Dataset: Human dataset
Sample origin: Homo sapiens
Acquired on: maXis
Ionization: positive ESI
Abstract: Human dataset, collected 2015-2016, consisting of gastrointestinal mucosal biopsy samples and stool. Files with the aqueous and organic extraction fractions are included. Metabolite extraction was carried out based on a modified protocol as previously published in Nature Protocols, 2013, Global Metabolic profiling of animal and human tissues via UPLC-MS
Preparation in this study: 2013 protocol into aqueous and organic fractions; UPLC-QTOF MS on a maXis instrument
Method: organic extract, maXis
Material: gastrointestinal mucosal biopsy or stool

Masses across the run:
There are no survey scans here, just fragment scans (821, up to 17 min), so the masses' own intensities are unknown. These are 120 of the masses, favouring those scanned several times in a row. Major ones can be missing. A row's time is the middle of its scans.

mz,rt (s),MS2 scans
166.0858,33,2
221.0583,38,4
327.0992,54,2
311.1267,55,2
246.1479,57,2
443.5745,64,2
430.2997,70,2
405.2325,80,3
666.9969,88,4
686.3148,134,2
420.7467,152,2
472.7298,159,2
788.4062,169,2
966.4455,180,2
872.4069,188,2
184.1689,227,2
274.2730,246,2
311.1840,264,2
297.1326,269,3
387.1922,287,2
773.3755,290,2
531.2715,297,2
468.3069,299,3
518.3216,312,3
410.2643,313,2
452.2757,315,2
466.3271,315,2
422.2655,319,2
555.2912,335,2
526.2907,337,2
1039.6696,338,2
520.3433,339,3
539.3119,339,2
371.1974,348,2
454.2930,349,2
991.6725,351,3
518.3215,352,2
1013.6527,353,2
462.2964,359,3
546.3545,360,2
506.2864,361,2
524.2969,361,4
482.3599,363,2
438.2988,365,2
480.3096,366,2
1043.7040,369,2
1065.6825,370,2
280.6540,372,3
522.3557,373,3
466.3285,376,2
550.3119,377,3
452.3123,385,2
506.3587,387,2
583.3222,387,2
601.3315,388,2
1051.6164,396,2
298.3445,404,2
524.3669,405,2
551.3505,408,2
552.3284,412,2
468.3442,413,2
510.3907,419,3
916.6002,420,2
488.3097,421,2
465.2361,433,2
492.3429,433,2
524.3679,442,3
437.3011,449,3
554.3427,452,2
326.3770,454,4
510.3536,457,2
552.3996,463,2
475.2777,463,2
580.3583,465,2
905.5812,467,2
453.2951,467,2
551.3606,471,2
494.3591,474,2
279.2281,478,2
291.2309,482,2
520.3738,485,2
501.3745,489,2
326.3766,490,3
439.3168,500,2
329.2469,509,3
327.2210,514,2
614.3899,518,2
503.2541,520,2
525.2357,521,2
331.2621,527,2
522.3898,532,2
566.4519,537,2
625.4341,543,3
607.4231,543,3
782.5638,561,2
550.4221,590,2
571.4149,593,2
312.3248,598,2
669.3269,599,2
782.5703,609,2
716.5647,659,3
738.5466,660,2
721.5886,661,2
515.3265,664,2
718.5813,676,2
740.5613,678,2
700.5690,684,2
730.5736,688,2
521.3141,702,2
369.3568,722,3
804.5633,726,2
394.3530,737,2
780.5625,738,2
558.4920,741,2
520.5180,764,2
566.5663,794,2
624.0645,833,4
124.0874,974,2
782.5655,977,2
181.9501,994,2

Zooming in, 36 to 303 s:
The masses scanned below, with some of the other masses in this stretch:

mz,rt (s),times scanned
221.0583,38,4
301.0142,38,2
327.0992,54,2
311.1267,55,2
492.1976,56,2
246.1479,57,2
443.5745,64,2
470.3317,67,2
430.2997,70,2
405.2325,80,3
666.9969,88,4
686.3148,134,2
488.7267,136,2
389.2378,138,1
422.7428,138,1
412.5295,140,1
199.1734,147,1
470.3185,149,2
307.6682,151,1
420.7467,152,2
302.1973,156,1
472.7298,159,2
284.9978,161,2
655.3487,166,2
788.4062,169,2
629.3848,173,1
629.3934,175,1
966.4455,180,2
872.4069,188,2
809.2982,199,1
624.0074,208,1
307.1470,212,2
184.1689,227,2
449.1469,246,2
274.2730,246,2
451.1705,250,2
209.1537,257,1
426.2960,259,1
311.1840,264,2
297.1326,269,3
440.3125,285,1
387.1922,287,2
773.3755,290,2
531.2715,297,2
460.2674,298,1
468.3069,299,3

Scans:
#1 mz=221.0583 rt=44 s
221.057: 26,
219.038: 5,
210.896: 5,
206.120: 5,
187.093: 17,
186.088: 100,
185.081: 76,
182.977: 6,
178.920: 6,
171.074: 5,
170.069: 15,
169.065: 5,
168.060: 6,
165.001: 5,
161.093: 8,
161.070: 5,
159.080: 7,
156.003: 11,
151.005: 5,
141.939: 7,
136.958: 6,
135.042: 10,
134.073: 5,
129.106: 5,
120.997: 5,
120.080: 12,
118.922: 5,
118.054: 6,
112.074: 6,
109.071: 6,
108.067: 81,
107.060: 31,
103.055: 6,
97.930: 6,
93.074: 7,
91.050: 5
C10H10ClN4+; most likely C10H9ClN4 as [M+H]+. No structure assigned. Estimated probability 0.76.
Fragment ions:
  103.055 = C8H7+
  107.060 = C6H7N2+
  108.067 = C6H8N2+•
  120.080 = C8H10N+
  151.005 = C7H4ClN2+
  185.081 = C10H9N4+
  186.088 = C10H10N4+•
  221.057 = precursor
Candidates for C10H9ClN4 [M+H]+, with the chance of each:
  22% 4-N-(6-chloropyridazin-3-yl)benzene-1,4-diamine, Nc1ccc(Nc2ccc(Cl)nn2)cc1
  78% none of these

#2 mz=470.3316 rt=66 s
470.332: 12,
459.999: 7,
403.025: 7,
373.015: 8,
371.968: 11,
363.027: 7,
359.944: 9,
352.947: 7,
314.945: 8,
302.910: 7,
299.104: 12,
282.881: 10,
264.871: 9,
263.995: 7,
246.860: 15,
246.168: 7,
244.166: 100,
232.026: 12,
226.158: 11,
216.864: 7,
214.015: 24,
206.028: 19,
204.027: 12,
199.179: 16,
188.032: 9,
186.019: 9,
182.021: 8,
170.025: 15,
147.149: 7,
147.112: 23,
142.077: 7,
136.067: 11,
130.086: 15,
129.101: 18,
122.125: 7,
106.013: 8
By mass alone: 147.149 C7H19N2O+, 147.112 C6H15N2O2+.

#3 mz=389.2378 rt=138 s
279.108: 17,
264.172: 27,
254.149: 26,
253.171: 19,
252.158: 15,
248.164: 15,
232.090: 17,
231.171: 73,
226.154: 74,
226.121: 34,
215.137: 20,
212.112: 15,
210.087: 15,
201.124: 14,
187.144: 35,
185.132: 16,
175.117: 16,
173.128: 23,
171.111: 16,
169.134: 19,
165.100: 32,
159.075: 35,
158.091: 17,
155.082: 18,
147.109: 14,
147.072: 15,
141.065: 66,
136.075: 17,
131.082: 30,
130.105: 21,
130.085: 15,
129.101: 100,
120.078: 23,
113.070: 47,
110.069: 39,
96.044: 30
Best ion formula, uncertain: C17H33N4O6+. This spectrum alone may not be enough to confirm it. Estimated probability 0.61.
Fragment ions:
  96.044 = C5H6NO+
  113.070 = C5H9N2O+
  129.101 = C6H13N2O+
  130.085 = C6H12NO2+
  131.082 = C5H11N2O2+
  136.075 = C8H10NO+
  141.065 = C6H9N2O2+
  155.082 = C7H11N2O2+
  158.091 = C6H12N3O2+
  169.134 = C9H17N2O+
  171.111 = C8H15N2O2+
  173.128 = C8H17N2O2+
  175.117 = C6H15N4O2+
  185.132 = C14H17+
  187.144 = C9H19N2O2+
  201.124 = C9H17N2O3+
  210.087 = C9H12N3O3+
  212.112 = C7H18NO6+
  226.121 = C15H16NO+
  226.154 = C11H20N3O2+
  231.171 = C11H23N2O3+
  248.164 = C15H22NO2+
  252.158 = C14H22NO3+
  254.149 = C12H20N3O3+

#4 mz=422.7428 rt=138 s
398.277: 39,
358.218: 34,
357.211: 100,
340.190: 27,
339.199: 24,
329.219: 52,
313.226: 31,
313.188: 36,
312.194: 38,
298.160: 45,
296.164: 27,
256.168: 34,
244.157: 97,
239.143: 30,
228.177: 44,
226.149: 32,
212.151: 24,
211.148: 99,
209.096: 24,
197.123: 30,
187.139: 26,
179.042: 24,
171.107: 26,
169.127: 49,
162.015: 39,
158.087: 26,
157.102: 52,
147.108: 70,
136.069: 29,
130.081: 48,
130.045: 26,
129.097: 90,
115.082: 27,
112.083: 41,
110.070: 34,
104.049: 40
By mass alone: 157.102 C12H13+, 104.049 C7H6N+.

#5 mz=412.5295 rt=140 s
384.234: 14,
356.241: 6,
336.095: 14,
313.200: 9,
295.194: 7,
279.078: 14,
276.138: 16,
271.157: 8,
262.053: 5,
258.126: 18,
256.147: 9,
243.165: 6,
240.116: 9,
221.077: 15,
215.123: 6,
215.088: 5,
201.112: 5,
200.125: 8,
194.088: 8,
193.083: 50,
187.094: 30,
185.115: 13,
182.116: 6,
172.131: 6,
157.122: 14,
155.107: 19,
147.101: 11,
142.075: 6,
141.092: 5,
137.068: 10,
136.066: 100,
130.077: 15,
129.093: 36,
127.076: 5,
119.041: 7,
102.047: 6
By mass alone: 155.107 C9H15O2+, 141.092 C8H13O2+.

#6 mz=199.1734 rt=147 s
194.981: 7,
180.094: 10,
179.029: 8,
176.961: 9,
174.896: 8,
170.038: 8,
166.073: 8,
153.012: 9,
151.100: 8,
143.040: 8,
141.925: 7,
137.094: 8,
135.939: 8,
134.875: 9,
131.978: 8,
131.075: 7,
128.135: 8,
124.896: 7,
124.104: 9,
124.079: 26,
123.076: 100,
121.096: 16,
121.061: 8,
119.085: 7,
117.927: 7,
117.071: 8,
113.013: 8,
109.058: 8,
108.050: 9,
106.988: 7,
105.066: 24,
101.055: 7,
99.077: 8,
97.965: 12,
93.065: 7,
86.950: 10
Unknown.

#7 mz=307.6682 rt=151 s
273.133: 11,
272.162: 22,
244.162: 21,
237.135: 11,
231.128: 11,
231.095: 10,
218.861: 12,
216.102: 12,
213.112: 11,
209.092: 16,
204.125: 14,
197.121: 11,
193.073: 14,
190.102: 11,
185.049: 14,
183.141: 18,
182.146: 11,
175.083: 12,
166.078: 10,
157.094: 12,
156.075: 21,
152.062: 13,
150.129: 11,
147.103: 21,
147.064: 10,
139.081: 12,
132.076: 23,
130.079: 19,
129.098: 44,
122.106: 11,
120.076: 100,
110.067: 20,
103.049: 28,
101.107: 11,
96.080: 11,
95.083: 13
By mass alone: 103.049 C3H7N2O2+, 101.107 C5H13N2+, 96.080 C6H10N+.

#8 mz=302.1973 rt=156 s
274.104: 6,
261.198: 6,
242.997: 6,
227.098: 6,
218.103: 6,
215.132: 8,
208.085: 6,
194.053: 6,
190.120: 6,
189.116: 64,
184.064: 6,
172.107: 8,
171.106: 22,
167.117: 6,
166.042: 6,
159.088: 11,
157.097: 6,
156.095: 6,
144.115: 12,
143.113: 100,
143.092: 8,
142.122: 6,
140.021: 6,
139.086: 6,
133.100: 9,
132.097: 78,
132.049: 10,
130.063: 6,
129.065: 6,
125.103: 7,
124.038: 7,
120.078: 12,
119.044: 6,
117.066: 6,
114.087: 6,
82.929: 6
By mass alone: 143.092 C5H11N4O+.

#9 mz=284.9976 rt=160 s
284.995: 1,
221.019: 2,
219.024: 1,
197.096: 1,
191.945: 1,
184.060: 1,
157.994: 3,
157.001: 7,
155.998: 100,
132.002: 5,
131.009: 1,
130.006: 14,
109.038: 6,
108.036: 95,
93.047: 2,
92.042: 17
Tentative formulas, best first: C10H6FN2O5S+ 0.63. If right, neutral C10H5FN2O5S, [M+H]+.

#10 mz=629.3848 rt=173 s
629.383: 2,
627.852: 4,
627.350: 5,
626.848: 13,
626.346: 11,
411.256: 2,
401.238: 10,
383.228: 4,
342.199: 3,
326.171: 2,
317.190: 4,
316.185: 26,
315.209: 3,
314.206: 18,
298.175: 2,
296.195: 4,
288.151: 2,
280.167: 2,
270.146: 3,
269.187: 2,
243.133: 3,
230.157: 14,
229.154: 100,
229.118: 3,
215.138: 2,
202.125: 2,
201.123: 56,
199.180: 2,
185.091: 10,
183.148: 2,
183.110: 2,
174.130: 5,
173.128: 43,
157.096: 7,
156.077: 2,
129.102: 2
C29H53N6O9+; most likely C29H52N6O9 as [M+H]+. No structure assigned. Estimated probability 0.72.
Fragment ions:
  157.096 = C7H13N2O2+
  173.128 = C8H17N2O2+
  185.091 = C8H13N2O3+
  201.123 = C9H17N2O3+
  229.154 = C11H21N2O3+
  314.206 = C15H28N3O4+
  316.185 = C14H26N3O5+
  401.238 = C18H33N4O6+
  629.383 = precursor

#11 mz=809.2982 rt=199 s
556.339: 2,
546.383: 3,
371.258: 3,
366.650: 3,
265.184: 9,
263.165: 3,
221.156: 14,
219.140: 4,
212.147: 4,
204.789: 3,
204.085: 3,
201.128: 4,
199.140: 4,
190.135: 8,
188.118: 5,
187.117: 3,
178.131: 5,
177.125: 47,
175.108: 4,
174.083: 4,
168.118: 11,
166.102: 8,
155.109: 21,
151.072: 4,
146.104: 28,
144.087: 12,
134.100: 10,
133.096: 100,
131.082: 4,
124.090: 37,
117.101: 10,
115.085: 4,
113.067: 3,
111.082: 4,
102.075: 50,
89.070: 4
By mass alone: 133.096 C5H13N2O2+, 117.101 C5H13N2O+.

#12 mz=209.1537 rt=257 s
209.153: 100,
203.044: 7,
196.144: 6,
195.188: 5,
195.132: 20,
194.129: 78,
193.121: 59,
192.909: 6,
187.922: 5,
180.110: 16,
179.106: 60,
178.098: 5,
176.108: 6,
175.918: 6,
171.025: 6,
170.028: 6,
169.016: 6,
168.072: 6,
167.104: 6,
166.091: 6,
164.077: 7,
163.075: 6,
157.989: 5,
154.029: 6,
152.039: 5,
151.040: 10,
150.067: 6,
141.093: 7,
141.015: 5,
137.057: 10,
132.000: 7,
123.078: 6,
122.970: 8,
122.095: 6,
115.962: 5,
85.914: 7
Composition C13H21O2+; not identified further. Estimated probability 0.92.
Fragment ions:
  179.106 = C11H15O2+
  193.121 = C12H17O2+
  194.129 = C12H18O2+•
  209.153 = precursor

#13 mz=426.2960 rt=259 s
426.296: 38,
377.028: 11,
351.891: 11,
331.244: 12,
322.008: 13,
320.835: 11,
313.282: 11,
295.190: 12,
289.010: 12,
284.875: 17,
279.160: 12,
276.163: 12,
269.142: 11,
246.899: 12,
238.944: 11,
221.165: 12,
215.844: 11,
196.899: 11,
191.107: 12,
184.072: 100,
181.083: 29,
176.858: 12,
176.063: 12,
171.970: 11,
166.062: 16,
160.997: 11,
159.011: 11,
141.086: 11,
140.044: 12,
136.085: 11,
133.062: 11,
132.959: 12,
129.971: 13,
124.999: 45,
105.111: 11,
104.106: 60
Tentatively the lipid LPC O-12:0 (C20H44NO6P, [M+H]+).

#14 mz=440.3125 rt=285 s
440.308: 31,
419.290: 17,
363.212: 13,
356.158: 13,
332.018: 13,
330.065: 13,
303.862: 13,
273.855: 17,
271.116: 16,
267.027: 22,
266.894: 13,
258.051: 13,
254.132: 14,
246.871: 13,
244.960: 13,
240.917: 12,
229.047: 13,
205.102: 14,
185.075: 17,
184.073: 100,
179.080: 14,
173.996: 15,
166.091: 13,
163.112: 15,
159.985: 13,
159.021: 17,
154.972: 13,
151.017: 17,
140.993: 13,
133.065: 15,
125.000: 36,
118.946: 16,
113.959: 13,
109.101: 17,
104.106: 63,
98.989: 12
Tentatively the lipid LPC O-13:0 (C21H46NO6P, [M+H]+).

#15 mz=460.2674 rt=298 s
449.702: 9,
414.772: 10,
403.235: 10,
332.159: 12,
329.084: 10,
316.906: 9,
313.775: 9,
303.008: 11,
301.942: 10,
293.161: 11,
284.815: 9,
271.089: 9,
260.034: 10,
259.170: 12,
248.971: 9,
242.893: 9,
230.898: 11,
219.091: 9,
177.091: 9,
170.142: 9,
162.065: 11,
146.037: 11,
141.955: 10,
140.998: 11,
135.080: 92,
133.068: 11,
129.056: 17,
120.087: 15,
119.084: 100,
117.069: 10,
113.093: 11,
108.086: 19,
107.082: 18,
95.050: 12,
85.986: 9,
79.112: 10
Composition C26H38NO6+; not identified further. Estimated probability 0.95.
Fragment ions:
  95.050 = C6H7O+
  117.069 = C9H9+
  119.084 = C9H11+
  135.080 = C9H11O+
  146.037 = C9H6O2+•
  177.091 = C11H13O2+
  259.170 = C17H23O2+
  293.161 = C16H23NO4+•
  332.159 = C19H24O5+•

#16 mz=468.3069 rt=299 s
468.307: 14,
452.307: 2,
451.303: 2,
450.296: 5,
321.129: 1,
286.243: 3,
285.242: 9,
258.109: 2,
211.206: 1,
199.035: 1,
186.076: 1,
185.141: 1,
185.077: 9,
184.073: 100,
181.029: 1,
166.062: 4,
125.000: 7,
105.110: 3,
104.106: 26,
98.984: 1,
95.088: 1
[M+H]+ of LPC 14:0, C22H46NO7P (rule-based lipid annotation). Branching and the place of the chain on the backbone are not determined.
Fragment ions:
  104.106 = C5H14NO+
  125.000 = C2H6O4P+
  184.073 = C5H15NO4P+
  285.242 = C17H33O3+
  450.296 = C22H45NO6P+
  468.307 = precursor

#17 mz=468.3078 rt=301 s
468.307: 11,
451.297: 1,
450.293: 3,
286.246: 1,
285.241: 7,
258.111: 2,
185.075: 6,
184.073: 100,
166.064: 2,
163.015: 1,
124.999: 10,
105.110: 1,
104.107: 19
Level 3: LPC 14:0 | C22H46NO7P | [M+H]+. Branching and the place of the chain on the backbone are not determined.
Fragment ions:
  104.107 = C5H14NO+
  124.999 = C2H6O4P+
  184.073 = C5H15NO4P+
  285.241 = C17H33O3+
  468.307 = precursor

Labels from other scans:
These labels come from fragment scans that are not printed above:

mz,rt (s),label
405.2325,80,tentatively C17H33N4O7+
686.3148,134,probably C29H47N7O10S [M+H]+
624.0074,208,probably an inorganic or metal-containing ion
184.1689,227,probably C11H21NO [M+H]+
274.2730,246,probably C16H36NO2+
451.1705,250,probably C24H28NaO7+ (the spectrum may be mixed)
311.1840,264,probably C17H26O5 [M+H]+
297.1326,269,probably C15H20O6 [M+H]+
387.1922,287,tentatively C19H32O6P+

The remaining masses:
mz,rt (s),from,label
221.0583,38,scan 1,probably C10H9ClN4 [M+H]+
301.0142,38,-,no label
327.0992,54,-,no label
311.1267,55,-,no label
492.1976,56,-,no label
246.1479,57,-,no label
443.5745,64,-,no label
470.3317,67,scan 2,no label
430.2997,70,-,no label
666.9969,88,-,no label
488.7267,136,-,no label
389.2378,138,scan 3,tentatively C17H33N4O6+
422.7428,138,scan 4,no label
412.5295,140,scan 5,no label
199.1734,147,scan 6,no label
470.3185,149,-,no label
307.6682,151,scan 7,no label
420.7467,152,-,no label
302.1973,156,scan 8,no label
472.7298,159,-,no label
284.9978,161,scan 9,no label
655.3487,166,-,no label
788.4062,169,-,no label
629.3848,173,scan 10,probably C29H52N6O9 [M+H]+
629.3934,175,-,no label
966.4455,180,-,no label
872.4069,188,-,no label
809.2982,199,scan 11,no label
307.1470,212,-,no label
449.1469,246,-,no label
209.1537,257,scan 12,C13H21O2+
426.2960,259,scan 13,"tentatively LPC O-12:0, C20H44NO6P [M+H]+, often an added standard"
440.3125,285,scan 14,"tentatively LPC O-13:0, C21H46NO6P [M+H]+"
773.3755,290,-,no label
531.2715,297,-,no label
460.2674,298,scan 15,C26H38NO6+
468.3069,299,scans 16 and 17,"LPC 14:0, C22H46NO7P [M+H]+"